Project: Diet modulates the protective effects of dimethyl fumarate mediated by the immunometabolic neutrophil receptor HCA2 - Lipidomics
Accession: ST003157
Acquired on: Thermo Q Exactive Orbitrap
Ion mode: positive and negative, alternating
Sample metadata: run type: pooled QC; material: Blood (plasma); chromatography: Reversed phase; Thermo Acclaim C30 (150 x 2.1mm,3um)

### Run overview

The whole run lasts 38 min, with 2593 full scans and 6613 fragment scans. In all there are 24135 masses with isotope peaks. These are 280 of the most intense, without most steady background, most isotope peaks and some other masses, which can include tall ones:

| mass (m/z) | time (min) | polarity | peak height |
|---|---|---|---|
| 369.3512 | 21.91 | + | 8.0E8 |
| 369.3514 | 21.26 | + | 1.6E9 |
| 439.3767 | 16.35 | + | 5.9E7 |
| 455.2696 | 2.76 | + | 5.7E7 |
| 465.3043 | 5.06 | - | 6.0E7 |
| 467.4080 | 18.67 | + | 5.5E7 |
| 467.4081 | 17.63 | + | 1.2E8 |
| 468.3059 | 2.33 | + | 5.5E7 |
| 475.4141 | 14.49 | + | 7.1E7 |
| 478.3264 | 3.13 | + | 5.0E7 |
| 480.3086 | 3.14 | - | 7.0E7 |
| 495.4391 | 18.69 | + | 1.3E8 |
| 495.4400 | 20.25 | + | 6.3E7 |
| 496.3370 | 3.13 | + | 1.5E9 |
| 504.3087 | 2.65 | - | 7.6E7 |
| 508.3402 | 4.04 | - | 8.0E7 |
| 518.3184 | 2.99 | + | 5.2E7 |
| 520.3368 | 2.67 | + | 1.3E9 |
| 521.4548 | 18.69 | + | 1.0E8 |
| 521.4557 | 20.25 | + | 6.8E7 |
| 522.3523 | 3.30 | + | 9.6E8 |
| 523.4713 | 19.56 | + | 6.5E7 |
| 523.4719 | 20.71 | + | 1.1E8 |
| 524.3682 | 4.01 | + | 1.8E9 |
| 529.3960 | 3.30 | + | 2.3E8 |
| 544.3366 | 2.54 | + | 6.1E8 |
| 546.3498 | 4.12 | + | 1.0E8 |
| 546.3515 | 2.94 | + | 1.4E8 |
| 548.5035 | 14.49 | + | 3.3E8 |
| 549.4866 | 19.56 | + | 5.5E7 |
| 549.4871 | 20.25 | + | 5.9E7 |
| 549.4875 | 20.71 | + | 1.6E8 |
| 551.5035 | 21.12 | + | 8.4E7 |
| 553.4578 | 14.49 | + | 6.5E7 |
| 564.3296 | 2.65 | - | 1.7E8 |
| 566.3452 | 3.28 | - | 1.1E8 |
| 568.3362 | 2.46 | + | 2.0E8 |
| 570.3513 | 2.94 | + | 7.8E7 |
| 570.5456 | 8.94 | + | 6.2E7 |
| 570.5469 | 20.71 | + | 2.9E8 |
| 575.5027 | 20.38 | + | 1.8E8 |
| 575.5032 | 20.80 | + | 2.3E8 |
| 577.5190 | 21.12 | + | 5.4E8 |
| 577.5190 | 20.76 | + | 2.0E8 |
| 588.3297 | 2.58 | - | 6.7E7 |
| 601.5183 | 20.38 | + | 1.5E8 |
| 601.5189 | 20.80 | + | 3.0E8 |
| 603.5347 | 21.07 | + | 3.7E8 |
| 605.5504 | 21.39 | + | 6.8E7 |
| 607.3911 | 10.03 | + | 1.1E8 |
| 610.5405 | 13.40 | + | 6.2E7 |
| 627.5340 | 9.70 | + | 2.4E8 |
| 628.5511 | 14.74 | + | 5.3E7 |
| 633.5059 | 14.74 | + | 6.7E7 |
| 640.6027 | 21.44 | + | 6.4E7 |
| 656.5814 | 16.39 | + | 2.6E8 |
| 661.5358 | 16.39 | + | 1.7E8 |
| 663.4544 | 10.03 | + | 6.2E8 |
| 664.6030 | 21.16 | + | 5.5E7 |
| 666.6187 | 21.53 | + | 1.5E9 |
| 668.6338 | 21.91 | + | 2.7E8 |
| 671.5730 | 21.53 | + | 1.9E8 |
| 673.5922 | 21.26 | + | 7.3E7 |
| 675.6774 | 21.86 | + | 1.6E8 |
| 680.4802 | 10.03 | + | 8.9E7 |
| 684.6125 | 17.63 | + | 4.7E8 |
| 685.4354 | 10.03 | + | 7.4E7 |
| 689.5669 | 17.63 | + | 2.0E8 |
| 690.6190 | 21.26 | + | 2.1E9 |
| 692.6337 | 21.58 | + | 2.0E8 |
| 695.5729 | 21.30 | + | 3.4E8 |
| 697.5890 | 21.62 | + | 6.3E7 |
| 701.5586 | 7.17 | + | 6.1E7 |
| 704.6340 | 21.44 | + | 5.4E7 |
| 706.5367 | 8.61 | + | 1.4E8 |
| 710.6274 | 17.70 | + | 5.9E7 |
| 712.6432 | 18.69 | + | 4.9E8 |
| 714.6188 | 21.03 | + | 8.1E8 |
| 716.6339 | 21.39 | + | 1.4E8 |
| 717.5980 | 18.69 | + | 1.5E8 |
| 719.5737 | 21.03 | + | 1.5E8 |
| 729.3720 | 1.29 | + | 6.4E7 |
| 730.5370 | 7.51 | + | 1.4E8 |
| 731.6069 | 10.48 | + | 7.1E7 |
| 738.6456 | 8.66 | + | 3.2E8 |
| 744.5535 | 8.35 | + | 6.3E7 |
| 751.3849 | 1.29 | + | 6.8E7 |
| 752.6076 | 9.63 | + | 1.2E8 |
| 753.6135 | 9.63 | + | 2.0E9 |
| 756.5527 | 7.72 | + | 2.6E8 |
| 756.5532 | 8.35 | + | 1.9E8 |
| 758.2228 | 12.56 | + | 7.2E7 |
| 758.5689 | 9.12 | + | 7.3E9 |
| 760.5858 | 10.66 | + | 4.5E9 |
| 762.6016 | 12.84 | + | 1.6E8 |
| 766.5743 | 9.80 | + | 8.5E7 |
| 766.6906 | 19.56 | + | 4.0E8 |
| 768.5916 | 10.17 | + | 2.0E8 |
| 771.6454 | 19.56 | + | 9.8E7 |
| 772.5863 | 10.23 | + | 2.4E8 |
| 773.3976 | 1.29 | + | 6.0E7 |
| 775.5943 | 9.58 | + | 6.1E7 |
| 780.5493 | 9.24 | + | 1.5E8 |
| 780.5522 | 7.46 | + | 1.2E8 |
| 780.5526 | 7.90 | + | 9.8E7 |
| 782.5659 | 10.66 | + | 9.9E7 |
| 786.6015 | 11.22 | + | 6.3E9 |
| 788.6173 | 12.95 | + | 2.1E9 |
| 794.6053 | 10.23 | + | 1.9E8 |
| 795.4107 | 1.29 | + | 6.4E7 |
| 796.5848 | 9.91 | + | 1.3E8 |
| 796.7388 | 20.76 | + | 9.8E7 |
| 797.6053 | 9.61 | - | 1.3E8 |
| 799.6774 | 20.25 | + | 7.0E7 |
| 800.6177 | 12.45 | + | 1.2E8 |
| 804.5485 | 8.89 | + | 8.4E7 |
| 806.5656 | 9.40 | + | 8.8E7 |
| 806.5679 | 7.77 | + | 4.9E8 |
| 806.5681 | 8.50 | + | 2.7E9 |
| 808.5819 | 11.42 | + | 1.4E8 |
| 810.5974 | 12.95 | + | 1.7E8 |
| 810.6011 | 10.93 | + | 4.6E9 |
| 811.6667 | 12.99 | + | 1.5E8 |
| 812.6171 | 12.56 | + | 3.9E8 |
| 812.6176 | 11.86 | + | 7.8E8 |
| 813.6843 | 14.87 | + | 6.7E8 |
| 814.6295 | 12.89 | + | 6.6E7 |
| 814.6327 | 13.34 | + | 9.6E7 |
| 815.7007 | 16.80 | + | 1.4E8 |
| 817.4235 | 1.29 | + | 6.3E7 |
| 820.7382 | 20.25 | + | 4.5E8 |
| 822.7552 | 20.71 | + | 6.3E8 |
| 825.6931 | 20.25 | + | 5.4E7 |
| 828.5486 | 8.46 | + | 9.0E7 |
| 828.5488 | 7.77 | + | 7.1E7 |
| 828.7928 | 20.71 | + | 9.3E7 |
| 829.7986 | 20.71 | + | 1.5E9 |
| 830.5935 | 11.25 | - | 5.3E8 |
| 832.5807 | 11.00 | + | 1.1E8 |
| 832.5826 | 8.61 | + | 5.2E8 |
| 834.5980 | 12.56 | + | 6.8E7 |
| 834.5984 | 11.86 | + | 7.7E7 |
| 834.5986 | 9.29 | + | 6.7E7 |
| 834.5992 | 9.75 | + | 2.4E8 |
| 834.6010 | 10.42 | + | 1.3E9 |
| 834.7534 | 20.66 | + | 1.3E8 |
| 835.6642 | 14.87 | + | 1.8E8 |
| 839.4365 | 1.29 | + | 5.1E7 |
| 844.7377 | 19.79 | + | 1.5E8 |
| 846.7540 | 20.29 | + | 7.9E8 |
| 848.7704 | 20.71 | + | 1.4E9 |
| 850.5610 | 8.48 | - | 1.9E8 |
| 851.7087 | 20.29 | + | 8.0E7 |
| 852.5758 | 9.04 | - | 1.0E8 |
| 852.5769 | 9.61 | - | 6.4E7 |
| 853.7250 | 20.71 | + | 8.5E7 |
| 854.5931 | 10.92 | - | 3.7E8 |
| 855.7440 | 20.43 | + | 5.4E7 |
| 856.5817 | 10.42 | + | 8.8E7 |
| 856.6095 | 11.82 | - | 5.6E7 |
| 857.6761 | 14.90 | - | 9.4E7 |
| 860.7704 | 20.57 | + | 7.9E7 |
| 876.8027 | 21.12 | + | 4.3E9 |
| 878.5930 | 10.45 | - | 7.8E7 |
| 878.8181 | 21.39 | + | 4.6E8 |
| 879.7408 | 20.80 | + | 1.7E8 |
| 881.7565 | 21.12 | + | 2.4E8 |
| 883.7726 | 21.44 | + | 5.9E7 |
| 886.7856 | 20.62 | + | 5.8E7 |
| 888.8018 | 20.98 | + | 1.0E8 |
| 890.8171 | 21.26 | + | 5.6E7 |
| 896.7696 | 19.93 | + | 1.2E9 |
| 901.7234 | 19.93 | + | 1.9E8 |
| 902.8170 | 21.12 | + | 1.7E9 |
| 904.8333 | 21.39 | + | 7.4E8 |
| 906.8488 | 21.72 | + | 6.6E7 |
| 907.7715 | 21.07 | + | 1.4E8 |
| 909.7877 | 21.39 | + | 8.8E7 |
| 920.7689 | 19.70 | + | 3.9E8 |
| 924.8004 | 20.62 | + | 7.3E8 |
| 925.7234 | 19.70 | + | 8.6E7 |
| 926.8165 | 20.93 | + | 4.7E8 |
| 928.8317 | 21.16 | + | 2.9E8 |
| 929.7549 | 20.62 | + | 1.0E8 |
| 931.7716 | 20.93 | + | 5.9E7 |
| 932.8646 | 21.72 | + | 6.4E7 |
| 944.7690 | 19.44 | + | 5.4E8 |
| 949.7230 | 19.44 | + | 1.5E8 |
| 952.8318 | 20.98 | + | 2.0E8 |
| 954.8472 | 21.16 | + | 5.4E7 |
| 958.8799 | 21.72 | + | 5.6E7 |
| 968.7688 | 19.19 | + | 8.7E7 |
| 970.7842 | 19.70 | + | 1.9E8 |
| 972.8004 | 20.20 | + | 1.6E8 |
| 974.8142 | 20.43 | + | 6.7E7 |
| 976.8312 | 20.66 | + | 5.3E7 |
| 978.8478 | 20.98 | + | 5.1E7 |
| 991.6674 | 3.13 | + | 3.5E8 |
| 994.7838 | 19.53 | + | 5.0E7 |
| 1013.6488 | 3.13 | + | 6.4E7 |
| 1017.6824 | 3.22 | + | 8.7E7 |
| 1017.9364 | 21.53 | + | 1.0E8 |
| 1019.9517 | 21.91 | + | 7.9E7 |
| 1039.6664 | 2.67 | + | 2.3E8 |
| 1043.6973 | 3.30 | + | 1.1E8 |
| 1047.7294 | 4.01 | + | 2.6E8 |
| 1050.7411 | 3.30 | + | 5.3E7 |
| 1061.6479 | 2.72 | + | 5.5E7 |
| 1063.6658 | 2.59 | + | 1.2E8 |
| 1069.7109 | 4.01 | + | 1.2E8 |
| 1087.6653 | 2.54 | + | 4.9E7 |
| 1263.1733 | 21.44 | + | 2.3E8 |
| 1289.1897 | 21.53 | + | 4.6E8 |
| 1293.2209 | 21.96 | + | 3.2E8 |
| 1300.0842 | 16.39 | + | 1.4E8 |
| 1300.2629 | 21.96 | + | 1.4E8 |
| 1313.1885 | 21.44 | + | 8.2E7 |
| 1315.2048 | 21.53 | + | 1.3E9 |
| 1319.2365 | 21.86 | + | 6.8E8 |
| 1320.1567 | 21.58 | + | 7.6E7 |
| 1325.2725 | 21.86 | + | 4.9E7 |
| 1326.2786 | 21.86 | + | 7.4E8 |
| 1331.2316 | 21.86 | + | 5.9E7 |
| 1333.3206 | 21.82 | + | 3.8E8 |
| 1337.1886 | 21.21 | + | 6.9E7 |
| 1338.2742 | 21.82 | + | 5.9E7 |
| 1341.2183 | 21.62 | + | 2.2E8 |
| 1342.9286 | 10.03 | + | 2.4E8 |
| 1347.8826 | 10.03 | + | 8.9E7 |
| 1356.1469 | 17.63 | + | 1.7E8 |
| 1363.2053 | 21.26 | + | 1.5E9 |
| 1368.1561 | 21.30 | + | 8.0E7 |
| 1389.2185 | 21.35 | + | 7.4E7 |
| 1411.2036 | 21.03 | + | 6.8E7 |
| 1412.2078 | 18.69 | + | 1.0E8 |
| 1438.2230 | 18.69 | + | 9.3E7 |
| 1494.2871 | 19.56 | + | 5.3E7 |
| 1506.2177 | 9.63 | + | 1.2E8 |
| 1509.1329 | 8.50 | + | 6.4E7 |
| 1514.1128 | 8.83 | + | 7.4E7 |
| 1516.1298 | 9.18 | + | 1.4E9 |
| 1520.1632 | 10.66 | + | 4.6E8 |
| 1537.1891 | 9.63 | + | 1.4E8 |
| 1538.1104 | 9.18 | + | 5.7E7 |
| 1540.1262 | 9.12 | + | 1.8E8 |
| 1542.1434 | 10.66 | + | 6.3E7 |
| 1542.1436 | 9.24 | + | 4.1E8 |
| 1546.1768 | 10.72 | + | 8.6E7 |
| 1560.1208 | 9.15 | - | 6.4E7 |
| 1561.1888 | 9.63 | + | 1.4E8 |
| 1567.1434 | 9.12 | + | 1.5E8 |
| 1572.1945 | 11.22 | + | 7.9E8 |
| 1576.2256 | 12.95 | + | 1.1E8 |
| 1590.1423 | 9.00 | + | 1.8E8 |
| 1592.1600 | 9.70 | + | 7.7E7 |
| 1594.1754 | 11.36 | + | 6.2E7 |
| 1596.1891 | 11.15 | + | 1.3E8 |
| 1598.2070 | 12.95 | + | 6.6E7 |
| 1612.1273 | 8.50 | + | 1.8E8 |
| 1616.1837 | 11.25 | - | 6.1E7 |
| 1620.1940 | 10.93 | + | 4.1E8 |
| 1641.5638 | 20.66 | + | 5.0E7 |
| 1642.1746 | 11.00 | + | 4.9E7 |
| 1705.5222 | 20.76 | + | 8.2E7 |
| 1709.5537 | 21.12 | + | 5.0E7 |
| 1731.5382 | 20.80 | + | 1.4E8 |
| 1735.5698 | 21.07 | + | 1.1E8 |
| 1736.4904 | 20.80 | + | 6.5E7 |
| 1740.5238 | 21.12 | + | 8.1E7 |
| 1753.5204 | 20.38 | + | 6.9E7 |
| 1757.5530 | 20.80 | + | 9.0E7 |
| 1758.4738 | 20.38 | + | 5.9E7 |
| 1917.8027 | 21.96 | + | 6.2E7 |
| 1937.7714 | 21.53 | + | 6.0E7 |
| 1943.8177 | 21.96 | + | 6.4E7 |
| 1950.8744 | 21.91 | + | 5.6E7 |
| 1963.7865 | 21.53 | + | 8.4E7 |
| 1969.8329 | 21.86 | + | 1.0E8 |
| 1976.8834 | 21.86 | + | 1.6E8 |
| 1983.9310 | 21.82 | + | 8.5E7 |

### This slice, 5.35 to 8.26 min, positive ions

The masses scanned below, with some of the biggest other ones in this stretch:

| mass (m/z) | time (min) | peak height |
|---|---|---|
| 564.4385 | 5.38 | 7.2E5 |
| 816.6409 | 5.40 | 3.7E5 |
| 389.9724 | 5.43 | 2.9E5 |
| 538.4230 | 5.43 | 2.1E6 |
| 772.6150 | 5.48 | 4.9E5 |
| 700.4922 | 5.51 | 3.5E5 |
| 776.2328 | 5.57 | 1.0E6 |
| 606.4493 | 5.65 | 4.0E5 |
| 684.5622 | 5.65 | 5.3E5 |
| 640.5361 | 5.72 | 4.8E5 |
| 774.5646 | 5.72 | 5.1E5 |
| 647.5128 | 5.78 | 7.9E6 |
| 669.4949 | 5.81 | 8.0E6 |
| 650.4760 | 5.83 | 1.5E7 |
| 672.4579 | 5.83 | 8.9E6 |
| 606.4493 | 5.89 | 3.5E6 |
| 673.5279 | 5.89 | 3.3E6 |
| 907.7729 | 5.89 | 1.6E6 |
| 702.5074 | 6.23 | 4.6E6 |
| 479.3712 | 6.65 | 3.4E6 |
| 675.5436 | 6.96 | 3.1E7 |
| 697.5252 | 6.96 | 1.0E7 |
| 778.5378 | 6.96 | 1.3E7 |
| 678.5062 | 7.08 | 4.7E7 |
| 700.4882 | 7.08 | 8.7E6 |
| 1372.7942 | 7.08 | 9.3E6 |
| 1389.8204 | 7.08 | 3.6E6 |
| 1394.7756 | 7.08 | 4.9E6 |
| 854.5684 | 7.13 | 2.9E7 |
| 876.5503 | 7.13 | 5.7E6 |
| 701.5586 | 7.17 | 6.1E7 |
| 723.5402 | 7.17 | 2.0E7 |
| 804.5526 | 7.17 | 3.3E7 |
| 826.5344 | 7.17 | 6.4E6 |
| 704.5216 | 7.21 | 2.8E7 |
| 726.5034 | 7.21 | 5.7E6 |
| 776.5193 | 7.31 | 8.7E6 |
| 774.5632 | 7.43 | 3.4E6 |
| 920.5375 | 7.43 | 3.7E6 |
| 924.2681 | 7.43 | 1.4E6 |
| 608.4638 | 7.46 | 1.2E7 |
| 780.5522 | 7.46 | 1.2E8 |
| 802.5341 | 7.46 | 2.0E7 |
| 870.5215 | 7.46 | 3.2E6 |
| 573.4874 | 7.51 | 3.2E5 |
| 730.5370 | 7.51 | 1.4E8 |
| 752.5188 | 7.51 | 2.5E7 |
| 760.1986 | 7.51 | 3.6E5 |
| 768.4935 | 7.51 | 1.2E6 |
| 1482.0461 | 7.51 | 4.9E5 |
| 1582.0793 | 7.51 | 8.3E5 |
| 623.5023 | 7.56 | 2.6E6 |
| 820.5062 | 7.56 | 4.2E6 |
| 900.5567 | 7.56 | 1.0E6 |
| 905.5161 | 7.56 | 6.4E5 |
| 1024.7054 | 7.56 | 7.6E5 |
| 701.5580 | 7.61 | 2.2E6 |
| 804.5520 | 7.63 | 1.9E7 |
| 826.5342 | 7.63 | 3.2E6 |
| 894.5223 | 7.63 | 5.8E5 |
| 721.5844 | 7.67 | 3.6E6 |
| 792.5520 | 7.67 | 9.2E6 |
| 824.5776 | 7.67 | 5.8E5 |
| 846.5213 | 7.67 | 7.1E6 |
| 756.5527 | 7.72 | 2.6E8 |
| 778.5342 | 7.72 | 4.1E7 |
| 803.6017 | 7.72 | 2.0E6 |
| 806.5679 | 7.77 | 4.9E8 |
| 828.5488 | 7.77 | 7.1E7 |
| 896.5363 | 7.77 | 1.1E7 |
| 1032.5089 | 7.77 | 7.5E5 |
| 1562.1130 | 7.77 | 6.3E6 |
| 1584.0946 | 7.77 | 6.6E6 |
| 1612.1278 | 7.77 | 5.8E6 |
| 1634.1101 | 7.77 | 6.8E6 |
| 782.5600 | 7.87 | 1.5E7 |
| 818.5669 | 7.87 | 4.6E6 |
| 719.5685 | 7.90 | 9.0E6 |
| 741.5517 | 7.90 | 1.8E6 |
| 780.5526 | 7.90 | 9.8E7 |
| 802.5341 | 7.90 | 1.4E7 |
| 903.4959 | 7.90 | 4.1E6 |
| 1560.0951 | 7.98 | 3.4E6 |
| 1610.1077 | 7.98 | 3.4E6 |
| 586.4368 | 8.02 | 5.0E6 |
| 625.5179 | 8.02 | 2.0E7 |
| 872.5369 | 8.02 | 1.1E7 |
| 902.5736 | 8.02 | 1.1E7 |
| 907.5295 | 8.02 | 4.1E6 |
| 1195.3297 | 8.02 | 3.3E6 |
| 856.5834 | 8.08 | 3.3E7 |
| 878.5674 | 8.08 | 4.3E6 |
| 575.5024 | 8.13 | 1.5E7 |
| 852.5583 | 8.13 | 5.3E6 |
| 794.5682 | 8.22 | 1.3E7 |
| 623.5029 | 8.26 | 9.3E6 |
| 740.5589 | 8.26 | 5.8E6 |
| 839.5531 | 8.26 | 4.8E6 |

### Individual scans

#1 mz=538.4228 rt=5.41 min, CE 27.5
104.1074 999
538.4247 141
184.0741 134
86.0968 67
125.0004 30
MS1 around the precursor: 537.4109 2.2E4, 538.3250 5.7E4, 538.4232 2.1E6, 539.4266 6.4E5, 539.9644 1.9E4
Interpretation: C28H61NO6P+; most likely C28H60NO6P as [M+H]+. No structure assigned. Likely class: Glycerophospholipids.
Peak formulas, by exact mass: m/z 538.4247 C28H61NO6P+ precursor; m/z 184.0741 C5H15NO4P+; m/z 104.1074 C5H14NO+; m/z 86.0968 C5H12N+

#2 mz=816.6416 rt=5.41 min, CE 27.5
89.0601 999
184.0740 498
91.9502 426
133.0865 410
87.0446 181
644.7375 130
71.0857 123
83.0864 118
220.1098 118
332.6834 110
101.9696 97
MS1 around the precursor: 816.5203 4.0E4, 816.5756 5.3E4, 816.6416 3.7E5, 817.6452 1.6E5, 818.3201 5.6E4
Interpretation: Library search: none. No formula scored well. Low-mass fragments fit 89.0601 C4H9O2+, 87.0446 C4H7O2+, 83.0864 C6H11+, 71.0857 C5H11+. Possible markers: 89.0601 (polyethylene glycol unit).

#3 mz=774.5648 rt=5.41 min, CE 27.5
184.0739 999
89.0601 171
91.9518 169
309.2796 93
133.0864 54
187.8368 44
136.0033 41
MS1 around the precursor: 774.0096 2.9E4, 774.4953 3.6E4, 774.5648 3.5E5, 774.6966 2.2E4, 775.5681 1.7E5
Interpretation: Ion formula probably C42H81NO9P+. Likely class: Glycerophospholipids.
Peak formulas, by exact mass: m/z 309.2796 C20H37O2+; m/z 184.0739 C5H15NO4P+

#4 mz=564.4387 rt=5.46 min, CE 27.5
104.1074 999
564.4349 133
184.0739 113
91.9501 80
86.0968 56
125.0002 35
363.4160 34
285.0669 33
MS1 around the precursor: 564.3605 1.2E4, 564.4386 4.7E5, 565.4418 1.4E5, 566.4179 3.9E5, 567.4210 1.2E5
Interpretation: C30H63NO6P+; most likely C30H62NO6P as [M+H]+. No structure assigned.
Peak formulas, by exact mass: m/z 564.4349 C30H63NO6P+ precursor; m/z 184.0739 C5H15NO4P+; m/z 104.1074 C5H14NO+; m/z 86.0968 C5H12N+

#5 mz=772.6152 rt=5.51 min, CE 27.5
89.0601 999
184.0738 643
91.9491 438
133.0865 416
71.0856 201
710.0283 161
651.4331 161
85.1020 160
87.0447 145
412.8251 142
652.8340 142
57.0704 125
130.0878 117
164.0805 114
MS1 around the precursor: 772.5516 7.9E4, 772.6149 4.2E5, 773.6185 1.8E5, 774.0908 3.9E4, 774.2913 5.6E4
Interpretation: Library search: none. No formula scored well. Low-mass fragments fit 130.0878 C6H12NO2+, 89.0601 C4H9O2+, 87.0447 C4H7O2+, 85.1020 C6H13+, 71.0856 C5H11+, 57.0704 C4H9+. Possible markers: 89.0601 (polyethylene glycol unit).

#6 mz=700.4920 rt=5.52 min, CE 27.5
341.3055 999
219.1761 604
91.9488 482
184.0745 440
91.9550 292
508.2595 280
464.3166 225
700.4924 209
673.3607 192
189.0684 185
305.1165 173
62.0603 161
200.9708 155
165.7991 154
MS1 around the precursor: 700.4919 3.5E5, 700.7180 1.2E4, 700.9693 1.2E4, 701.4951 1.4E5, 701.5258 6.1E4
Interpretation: Tentatively the lipid PC 30:3 (C38H70NO8P, [M+H]+).
Peak formulas, by exact mass: m/z 700.4924 C38H71NO8P+ precursor; m/z 464.3166 C23H47NO6P+; m/z 341.3055 C21H41O3+; m/z 219.1761 C15H23O+; m/z 189.0684 C8H14O3P+; m/z 184.0745 C5H15NO4P+; m/z 62.0603 C2H8NO+

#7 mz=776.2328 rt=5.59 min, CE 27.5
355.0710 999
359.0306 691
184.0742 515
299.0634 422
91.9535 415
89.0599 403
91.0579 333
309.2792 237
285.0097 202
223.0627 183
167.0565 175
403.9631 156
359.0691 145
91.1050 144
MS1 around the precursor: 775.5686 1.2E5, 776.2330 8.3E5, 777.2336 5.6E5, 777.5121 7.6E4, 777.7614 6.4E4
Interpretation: Likely siloxane background ion.

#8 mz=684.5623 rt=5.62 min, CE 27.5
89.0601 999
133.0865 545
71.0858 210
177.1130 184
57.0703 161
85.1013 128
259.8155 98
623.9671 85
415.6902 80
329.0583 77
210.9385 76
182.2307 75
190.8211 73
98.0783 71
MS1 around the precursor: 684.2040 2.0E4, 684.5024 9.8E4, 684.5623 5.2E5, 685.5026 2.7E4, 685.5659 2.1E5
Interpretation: [M+NH4]+ of C36H74O10; a weak lead is CCCCCCCCCCCCCCCCCCOCCOCCOCCOCCOCCOCCOCCOCCOCCO or something close to it.
Peak formulas, by exact mass: m/z 85.1013 C6H13+; m/z 71.0858 C5H11+; m/z 57.0703 C4H9+

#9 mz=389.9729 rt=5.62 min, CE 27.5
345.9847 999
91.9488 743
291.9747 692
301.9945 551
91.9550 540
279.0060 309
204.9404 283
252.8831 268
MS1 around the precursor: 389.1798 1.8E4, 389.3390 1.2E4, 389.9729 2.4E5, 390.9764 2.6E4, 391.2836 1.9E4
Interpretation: Likely inorganic or metal-containing ion.

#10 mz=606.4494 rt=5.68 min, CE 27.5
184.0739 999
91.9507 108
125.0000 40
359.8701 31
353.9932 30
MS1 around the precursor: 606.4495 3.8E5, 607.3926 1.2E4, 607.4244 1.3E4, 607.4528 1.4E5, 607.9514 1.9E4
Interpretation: C32H65NO7P+; most likely C32H64NO7P as [M+H]+. No structure assigned. Likely class: Glycerophospholipids.
Peak formulas, by exact mass: m/z 184.0739 C5H15NO4P+

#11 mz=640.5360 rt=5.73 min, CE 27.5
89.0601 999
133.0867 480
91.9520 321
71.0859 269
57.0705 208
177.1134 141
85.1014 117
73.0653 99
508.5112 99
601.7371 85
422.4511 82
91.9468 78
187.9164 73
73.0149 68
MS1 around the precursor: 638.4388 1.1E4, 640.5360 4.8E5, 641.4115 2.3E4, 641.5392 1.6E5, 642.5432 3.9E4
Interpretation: [M+NH4]+ of C34H70O9; a weak lead is CCCCCCCCCCCCCCCCCCOCCOCCOCCOCCOCCOCCOCCOCCO or something close to it. Likely class: Organooxygen compounds.
Peak formulas, by exact mass: m/z 508.5112 C33H66NO2+; m/z 85.1014 C6H13+; m/z 73.0653 C4H9O+; m/z 71.0859 C5H11+; m/z 57.0705 C4H9+

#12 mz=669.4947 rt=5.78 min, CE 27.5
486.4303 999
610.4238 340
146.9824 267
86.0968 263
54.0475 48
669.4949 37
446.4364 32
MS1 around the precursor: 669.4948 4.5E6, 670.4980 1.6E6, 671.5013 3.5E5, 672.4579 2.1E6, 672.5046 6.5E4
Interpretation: Tentatively the lipid SM 30:1;O2 (C35H71N2O6P, [M+Na]+).
Peak formulas, by exact mass: m/z 669.4949 C35H71N2NaO6P+ precursor; m/z 610.4238 C32H62NNaO6P+; m/z 146.9824 C2H5NaO4P+; m/z 86.0968 C5H12N+

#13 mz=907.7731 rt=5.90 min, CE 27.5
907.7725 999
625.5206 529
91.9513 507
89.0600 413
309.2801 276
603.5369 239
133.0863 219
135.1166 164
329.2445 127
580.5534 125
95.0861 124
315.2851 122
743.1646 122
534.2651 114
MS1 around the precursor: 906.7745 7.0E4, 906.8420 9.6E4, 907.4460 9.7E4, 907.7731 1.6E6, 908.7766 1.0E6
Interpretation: Ion formula probably C59H103O6+.
Peak formulas, by exact mass: m/z 907.7725 C59H103O6+ precursor; m/z 625.5206 C41H69O4+; m/z 603.5369 C39H71O4+; m/z 309.2801 C20H37O2+; m/z 135.1166 C10H15+; m/z 95.0861 C7H11+

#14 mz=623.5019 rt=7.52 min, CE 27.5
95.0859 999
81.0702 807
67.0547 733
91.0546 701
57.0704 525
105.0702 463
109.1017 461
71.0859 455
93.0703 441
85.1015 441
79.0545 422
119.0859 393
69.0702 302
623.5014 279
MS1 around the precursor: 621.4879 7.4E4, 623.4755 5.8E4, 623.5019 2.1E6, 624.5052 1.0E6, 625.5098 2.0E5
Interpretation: Ion formula probably C41H67O4+.
Peak formulas, by exact mass: m/z 623.5014 C41H67O4+ precursor; m/z 119.0859 C9H11+; m/z 109.1017 C8H13+; m/z 105.0702 C8H9+; m/z 95.0859 C7H11+; m/z 93.0703 C7H9+; m/z 91.0546 C7H7+; m/z 85.1015 C6H13+; m/z 81.0702 C6H9+; m/z 79.0545 C6H7+; m/z 71.0859 C5H11+; m/z 69.0702 C5H9+; m/z 67.0547 C5H7+; m/z 57.0704 C4H9+

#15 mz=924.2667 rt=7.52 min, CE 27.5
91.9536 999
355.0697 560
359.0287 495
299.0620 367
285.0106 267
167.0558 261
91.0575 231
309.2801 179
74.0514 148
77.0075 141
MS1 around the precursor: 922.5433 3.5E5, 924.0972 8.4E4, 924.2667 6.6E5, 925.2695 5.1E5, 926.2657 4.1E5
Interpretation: Likely siloxane background ion.

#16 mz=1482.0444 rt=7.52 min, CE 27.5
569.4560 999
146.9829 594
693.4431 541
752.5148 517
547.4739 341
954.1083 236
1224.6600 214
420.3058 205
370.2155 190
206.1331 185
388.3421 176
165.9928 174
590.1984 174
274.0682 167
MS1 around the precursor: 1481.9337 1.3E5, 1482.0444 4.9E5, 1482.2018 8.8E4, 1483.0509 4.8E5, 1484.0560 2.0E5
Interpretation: Ion formula probably C80H152N2NaO16P2+. Another ion of the same compound would help confirm this. Much of the strong signal is not assigned to this ion.

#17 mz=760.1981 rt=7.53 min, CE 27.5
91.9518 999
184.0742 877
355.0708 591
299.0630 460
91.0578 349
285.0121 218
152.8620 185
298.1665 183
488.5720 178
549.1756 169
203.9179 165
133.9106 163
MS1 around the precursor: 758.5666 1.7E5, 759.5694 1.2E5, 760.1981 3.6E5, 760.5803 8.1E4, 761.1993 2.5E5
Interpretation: Likely siloxane background ion.

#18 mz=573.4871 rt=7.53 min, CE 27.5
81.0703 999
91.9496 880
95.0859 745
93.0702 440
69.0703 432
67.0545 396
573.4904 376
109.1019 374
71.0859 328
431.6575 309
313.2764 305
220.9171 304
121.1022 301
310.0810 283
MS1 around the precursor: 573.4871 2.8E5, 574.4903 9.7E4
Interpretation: Ion formula probably C37H65O4+.
Peak formulas, by exact mass: m/z 573.4904 C37H65O4+ precursor; m/z 313.2764 C19H37O3+; m/z 121.1022 C9H13+; m/z 109.1019 C8H13+; m/z 95.0859 C7H11+; m/z 93.0702 C7H9+; m/z 81.0703 C6H9+; m/z 71.0859 C5H11+; m/z 69.0703 C5H9+; m/z 67.0545 C5H7+

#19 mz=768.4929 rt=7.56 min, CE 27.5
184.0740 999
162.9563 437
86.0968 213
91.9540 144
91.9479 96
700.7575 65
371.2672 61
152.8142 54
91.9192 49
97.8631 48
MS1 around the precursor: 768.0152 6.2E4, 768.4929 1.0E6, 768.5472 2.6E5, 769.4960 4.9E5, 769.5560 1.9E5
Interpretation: C40H76KNO8P+; most likely C40H76NO8P as [M+K]+. No structure assigned. Likely class: Glycerophospholipids. Another ion of the same compound would help confirm this.
Peak formulas, by exact mass: m/z 162.9563 C2H5KO4P+; m/z 86.0968 C5H12N+

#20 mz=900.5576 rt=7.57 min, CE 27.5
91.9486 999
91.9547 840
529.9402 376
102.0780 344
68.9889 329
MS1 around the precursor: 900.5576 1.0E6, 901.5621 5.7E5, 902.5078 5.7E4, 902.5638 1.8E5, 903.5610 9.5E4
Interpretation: Ion formula probably C47H83NO13P+. Another ion of the same compound would help confirm this. Much of the strong signal is not assigned to this ion.

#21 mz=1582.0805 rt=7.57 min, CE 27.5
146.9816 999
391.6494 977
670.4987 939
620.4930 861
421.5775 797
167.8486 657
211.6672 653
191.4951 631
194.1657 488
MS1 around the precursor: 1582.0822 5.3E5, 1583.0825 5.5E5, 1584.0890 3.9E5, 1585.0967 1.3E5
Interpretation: Ion formula probably C88H156N2NaO16P2+. Another ion of the same compound would help confirm this. Much of the strong signal is not assigned to this ion.

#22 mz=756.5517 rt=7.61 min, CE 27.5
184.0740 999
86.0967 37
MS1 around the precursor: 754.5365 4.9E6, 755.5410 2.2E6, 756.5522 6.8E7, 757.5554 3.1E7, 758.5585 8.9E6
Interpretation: C42H79NO8P+; most likely C42H78NO8P as [M+H]+. No structure assigned. Likely class: Glycerophospholipids.
Peak formulas, by exact mass: m/z 184.0740 C5H15NO4P+

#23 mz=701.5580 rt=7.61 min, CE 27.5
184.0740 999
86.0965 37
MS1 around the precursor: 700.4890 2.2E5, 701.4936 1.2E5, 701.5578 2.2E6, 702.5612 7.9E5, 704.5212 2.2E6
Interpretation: Likely the lipid SM 34:2;O2 (C39H77N2O6P, [M+H]+).
Peak formulas, by exact mass: m/z 184.0740 C5H15NO4P+

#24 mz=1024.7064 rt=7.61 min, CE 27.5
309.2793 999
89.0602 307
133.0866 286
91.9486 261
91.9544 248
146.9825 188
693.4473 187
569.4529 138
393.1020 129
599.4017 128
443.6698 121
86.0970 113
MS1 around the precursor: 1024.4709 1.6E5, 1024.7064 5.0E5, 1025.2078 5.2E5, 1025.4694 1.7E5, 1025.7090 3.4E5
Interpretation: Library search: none. No formula scored well. Low-mass fragments fit 89.0602 C4H9O2+, 86.0970 C5H12N+. Possible markers: 89.0602 (polyethylene glycol unit).

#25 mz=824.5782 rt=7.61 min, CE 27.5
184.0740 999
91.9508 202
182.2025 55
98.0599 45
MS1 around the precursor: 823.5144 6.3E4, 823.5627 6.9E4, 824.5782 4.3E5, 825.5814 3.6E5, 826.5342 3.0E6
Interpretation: Likely the lipid PC 38:5;O (C46H82NO9P, [M+H]+).
Peak formulas, by exact mass: m/z 184.0740 C5H15NO4P+; m/z 98.0599 C5H8NO+

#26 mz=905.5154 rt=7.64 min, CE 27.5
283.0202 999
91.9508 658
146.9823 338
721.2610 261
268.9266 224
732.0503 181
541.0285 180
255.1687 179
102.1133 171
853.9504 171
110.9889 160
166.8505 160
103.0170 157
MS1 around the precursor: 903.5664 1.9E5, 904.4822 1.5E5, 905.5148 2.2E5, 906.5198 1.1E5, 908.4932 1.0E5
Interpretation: C47H79NaO13P+; most likely C47H79O13P as [M+Na]+. No structure assigned. Much of the strong signal is not assigned to this ion.

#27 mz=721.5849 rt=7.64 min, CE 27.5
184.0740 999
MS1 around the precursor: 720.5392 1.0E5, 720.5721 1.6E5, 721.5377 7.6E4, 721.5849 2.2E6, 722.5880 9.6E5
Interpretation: Likely the lipid SM 34:0;O3 (C39H81N2O7P, [M+H]+). A better scan would help confirm this.
Peak formulas, by exact mass: m/z 184.0740 C5H15NO4P+

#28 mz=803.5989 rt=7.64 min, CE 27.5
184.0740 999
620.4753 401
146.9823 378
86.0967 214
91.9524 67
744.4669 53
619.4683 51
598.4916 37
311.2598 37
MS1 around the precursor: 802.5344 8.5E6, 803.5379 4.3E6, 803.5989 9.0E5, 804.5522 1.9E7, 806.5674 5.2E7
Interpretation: Tentatively the lipid SM 42:7;O2 (C47H83N2O6P, [M+H]+). The spectrum may be mixed.
Peak formulas, by exact mass: m/z 184.0740 C5H15NO4P+; m/z 86.0967 C5H12N+

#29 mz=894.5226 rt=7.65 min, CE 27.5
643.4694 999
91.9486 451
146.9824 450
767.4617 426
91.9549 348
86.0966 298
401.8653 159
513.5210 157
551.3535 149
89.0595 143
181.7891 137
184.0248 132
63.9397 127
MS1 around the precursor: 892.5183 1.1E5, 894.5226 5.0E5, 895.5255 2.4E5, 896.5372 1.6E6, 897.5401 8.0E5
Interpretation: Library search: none. No formula scored well. Low-mass fragments fit 89.0595 C4H9O2+, 86.0966 C5H12N+. Possible markers: 86.0966 (leucine or isoleucine immonium).

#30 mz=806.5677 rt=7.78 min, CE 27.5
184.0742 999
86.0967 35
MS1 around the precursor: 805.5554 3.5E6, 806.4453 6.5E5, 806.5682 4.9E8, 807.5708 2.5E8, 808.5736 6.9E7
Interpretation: [M+H]+ of PC 38:6, C46H80NO8P.
Peak formulas, by exact mass: m/z 184.0742 C5H15NO4P+

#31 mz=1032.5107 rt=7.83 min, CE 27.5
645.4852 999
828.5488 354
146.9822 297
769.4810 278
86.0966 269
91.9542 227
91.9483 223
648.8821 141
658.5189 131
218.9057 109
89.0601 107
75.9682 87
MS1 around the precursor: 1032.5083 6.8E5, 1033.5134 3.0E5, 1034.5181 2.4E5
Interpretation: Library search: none. No formula scored well. Low-mass fragments fit 89.0601 C4H9O2+, 86.0966 C5H12N+. Possible markers: 86.0966 (leucine or isoleucine immonium).

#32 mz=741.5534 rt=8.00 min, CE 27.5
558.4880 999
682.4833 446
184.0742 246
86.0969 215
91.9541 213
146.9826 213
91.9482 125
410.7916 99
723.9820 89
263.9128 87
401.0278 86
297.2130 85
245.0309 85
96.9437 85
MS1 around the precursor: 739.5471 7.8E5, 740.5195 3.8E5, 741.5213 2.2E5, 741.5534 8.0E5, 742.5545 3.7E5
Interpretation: C39H79N2NaO7P+; most likely C39H79N2O7P as [M+Na]+. No structure assigned. Likely class: Sphingolipids.
Peak formulas, by exact mass: m/z 682.4833 C36H70NNaO7P+; m/z 245.0309 C6H11N2NaO5P+; m/z 146.9826 C2H5NaO4P+; m/z 86.0969 C5H12N+

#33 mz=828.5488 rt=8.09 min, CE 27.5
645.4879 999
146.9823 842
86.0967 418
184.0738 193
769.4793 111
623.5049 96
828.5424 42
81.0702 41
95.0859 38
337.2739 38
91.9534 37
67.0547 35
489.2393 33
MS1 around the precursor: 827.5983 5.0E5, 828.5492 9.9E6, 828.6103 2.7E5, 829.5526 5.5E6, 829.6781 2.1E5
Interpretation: This mass peaks at the same time as that of scan 30, and the two masses fit one molecule, C46H80NO8P, as [M+H]+ there and [M+Na]+ here. That would make the ion C46H80NNaO8P+.
Peak formulas, by exact mass: m/z 769.4793 C43H71NaO8P+; m/z 146.9823 C2H5NaO4P+; m/z 86.0967 C5H12N+; m/z 81.0702 C6H9+

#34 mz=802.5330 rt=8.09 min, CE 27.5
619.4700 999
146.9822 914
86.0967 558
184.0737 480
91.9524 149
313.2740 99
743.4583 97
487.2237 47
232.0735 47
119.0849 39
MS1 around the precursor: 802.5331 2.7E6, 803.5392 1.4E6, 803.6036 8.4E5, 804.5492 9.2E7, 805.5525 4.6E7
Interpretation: C44H78NNaO8P+; most likely C44H78NO8P as [M+Na]+. No structure assigned. Likely class: Glycerophospholipids.
Peak formulas, by exact mass: m/z 487.2237 C25H37NaO6P+; m/z 313.2740 C19H37O3+; m/z 146.9822 C2H5NaO4P+; m/z 86.0967 C5H12N+

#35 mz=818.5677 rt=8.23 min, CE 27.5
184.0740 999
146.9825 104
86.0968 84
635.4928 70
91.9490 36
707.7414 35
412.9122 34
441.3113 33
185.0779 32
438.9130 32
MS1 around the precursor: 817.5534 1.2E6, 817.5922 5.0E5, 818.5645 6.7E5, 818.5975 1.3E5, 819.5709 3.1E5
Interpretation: C47H81NO8P+; most likely C47H80NO8P as [M+H]+. No structure assigned.
Peak formulas, by exact mass: m/z 184.0740 C5H15NO4P+; m/z 86.0968 C5H12N+

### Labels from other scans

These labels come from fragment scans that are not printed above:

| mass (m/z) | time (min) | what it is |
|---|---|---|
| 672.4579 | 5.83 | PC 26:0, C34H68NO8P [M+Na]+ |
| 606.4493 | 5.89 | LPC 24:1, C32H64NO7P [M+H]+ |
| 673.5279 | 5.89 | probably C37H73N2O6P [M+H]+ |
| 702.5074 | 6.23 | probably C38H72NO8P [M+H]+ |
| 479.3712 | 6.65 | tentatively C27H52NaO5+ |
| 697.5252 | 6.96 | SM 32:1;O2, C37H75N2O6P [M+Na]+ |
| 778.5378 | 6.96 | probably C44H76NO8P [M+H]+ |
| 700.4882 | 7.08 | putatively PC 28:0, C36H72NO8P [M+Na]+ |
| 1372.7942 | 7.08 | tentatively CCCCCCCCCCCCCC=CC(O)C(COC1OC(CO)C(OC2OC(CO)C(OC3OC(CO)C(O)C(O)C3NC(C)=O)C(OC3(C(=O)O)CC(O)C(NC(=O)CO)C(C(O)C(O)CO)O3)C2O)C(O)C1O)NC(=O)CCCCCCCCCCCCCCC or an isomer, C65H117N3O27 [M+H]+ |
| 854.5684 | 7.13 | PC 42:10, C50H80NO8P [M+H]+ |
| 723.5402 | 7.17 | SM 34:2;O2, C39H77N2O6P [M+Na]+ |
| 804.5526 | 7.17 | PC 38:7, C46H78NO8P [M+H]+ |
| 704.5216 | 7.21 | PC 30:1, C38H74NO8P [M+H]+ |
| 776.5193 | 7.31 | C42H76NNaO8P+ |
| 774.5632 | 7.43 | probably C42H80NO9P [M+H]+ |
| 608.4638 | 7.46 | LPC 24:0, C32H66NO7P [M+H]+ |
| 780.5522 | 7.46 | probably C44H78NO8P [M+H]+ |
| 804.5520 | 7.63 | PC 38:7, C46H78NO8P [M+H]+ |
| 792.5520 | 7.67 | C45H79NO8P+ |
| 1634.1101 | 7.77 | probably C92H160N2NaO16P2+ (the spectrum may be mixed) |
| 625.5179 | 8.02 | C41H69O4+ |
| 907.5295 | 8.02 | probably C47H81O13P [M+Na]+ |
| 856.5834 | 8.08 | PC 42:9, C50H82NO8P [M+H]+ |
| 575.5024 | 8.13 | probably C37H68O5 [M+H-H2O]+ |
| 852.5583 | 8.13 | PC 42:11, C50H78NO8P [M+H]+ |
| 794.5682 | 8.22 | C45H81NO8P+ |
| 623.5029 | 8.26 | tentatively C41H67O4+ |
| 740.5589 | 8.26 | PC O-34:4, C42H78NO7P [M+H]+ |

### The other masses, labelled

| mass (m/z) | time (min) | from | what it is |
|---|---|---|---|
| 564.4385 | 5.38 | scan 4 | probably C30H62NO6P [M+H]+ |
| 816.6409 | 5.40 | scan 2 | unassigned |
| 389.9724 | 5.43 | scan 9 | probably an inorganic or metal-containing ion |
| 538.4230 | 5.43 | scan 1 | probably C28H60NO6P [M+H]+ |
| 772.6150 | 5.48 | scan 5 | unassigned |
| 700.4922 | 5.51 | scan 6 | tentatively PC 30:3, C38H70NO8P [M+H]+ |
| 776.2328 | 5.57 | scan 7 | probably a siloxane background ion |
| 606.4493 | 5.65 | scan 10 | probably C32H64NO7P [M+H]+ |
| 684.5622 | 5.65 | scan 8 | tentatively CCCCCCCCCCCCCCCCCCOCCOCCOCCOCCOCCOCCOCCOCCOCCO or an isomer, C36H74O10 [M+NH4]+, usually a lab contaminant |
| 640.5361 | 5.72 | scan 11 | tentatively CCCCCCCCCCCCCCCCCCOCCOCCOCCOCCOCCOCCOCCOCCO or an isomer, C34H70O9 [M+NH4]+, usually a lab contaminant |
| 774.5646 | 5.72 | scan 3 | tentatively C42H81NO9P+ |
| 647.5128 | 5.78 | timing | probably [M+H]+ of the molecule that gives 669.4949 (tentatively SM 30:1;O2) |
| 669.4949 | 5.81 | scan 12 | tentatively SM 30:1;O2, C35H71N2O6P [M+Na]+ |
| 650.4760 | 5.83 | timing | probably [M+H]+ of the molecule that gives 672.4579 (PC 26:0) |
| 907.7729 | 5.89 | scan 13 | tentatively C59H103O6+ |
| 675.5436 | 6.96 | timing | probably [M+H]+ of the molecule that gives 697.5252 (SM 32:1;O2) |
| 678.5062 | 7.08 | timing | probably [M+H]+ of the molecule that gives 700.4882 (putatively PC 28:0) |
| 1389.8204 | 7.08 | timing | probably [M+NH4]+ of the molecule that gives 1372.7942 (C65H117N3O27) |
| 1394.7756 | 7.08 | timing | probably [M+Na]+ of the molecule that gives 1372.7942 (C65H117N3O27) |
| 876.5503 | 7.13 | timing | probably [M+Na]+ of the molecule that gives 854.5684 (PC 42:10) |
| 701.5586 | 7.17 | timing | probably [M+H]+ of the molecule that gives 723.5402 (SM 34:2;O2) |
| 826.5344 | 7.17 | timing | probably [M+Na]+ of the molecule that gives 804.5526 (PC 38:7) |
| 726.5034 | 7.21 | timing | probably [M+Na]+ of the molecule that gives 704.5216 (PC 30:1) |
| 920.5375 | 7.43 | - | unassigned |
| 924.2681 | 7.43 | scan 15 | probably a siloxane background ion |
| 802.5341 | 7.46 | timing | probably [M+Na]+ of the molecule that gives 780.5522 (C44H78NO8P) |
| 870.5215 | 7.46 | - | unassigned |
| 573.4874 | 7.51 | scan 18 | tentatively C37H65O4+ |
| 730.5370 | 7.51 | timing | probably [M+H]+ of the molecule that gives 768.4935 (C40H76NO8P) |
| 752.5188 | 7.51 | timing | probably [M+Na]+ of the molecule that gives 768.4935 (C40H76NO8P) |
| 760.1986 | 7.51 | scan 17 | probably a siloxane background ion |
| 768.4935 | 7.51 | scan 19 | probably C40H76NO8P [M+K]+ |
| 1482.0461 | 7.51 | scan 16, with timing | probably [2M+Na]+ of the molecule that gives 768.4935 (C40H76NO8P) |
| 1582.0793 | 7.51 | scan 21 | tentatively C88H156N2NaO16P2+ (the spectrum may be mixed) |
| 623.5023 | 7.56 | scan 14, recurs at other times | tentatively C41H67O4+ (perhaps background, or a peak's tail) |
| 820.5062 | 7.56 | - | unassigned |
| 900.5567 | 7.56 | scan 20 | tentatively C47H83NO13P+ (the spectrum may be mixed) |
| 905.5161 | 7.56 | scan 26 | probably C47H79O13P [M+Na]+ (the spectrum may be mixed) |
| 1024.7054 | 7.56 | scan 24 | unassigned |
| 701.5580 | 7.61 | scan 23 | likely SM 34:2;O2, C39H77N2O6P [M+H]+ |
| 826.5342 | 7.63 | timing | probably [M+Na]+ of the molecule that gives 804.5520 (PC 38:7) |
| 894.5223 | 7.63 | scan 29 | unassigned |
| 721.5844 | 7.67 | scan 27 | likely SM 34:0;O3, C39H81N2O7P [M+H]+ |
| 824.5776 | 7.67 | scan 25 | likely PC 38:5;O, C46H82NO9P [M+H]+ |
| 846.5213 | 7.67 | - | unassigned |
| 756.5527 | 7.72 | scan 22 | probably C42H78NO8P [M+H]+ |
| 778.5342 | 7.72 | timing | probably [M+Na]+ of the molecule that gives 756.5527 (C42H78NO8P) |
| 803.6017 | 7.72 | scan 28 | tentatively SM 42:7;O2, C47H83N2O6P [M+H]+ (the spectrum may be mixed) |
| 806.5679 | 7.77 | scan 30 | PC 38:6, C46H80NO8P [M+H]+ |
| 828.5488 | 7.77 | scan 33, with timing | probably [M+Na]+ of the molecule that gives 806.5679 (PC 38:6) |
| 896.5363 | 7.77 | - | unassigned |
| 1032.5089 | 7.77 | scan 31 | unassigned |
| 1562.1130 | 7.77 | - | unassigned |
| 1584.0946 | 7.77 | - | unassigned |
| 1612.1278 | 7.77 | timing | probably [2M+H]+ of the molecule that gives 806.5679 (PC 38:6) |
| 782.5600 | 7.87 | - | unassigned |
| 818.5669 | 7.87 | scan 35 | probably C47H80NO8P [M+H]+ |
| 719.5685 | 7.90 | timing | probably [M+H]+ of the molecule that gives 741.5517 (C39H79N2O7P) |
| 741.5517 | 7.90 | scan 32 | probably C39H79N2O7P [M+Na]+ |
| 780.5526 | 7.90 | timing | probably [M+H]+ of the molecule that gives 802.5341 (C44H78NO8P) |
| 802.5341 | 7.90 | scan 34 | probably C44H78NO8P [M+Na]+ |
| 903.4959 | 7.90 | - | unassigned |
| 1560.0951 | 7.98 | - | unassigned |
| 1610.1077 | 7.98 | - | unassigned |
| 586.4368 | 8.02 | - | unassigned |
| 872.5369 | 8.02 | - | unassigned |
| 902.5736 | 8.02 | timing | probably [M+NH4]+ of the molecule that gives 907.5295 (C47H81O13P) |
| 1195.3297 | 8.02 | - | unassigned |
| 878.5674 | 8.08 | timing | probably [M+Na]+ of the molecule that gives 856.5834 (PC 42:9) |
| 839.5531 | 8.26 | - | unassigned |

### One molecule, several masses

- At 5.81 min, 2 masses probably come from one molecule, tentatively SM 30:1;O2 (C35H71N2O6P): 669.4949 [M+Na]+ and 647.5128 [M+H]+.
- At 5.83 min, 2 masses probably come from one molecule, PC 26:0 (C34H68NO8P): 672.4579 [M+Na]+ and 650.4760 [M+H]+.
- At 6.96 min, 2 masses probably come from one molecule, SM 32:1;O2 (C37H75N2O6P): 697.5252 [M+Na]+ and 675.5436 [M+H]+.
- At 7.08 min, 2 masses probably come from one molecule, putatively PC 28:0 (C36H72NO8P): 700.4882 [M+Na]+ and 678.5062 [M+H]+.
- At 7.08 min, 3 masses probably come from one molecule, tentatively CCCCCCCCCCCCCC=CC(O)C(COC1OC(CO)C(OC2OC(CO)C(OC3OC(CO)C(O)C(O)C3NC(C)=O)C(OC3(C(=O)O)CC(O)C(NC(=O)CO)C(C(O)C(O)CO)O3)C2O)C(O)C1O)NC(=O)CCCCCCCCCCCCCCC or an isomer (C65H117N3O27): 1372.7942 [M+H]+, 1394.7756 [M+Na]+ and 1389.8204 [M+NH4]+.
- At 7.13 min, 2 masses probably come from one molecule, PC 42:10 (C50H80NO8P): 854.5684 [M+H]+ and 876.5503 [M+Na]+.
- At 7.17 min, 2 masses probably come from one molecule, PC 38:7 (C46H78NO8P): 804.5526 [M+H]+ and 826.5344 [M+Na]+.
- At 7.17 min, 2 masses probably come from one molecule, SM 34:2;O2 (C39H77N2O6P): 723.5402 [M+Na]+ and 701.5586 [M+H]+.
- At 7.21 min, 2 masses probably come from one molecule, PC 30:1 (C38H74NO8P): 704.5216 [M+H]+ and 726.5034 [M+Na]+.
- At 7.46 min, 2 masses probably come from one molecule, C44H78NO8P: 780.5522 [M+H]+ and 802.5341 [M+Na]+.
- At 7.51 min, 4 masses probably come from one molecule, C40H76NO8P: 768.4935 [M+K]+, 730.5370 [M+H]+, 752.5188 [M+Na]+ and 1482.0461 [2M+Na]+.
- At 7.63 min, 2 masses probably come from one molecule, PC 38:7 (C46H78NO8P): 804.5520 [M+H]+ and 826.5342 [M+Na]+.
- At 7.72 min, 2 masses probably come from one molecule, C42H78NO8P: 756.5527 [M+H]+ and 778.5342 [M+Na]+.
- At 7.77 min, 3 masses probably come from one molecule, PC 38:6 (C46H80NO8P): 806.5679 [M+H]+, 828.5488 [M+Na]+ and 1612.1278 [2M+H]+.
- At 7.90 min, 2 masses probably come from one molecule, C44H78NO8P: 802.5341 [M+Na]+ and 780.5526 [M+H]+.
- At 7.90 min, 2 masses probably come from one molecule, C39H79N2O7P: 741.5517 [M+Na]+ and 719.5685 [M+H]+.
- At 8.02 min, 2 masses probably come from one molecule, C47H81O13P: 907.5295 [M+Na]+ and 902.5736 [M+NH4]+.
- At 8.08 min, 2 masses probably come from one molecule, PC 42:9 (C50H82NO8P): 856.5834 [M+H]+ and 878.5674 [M+Na]+.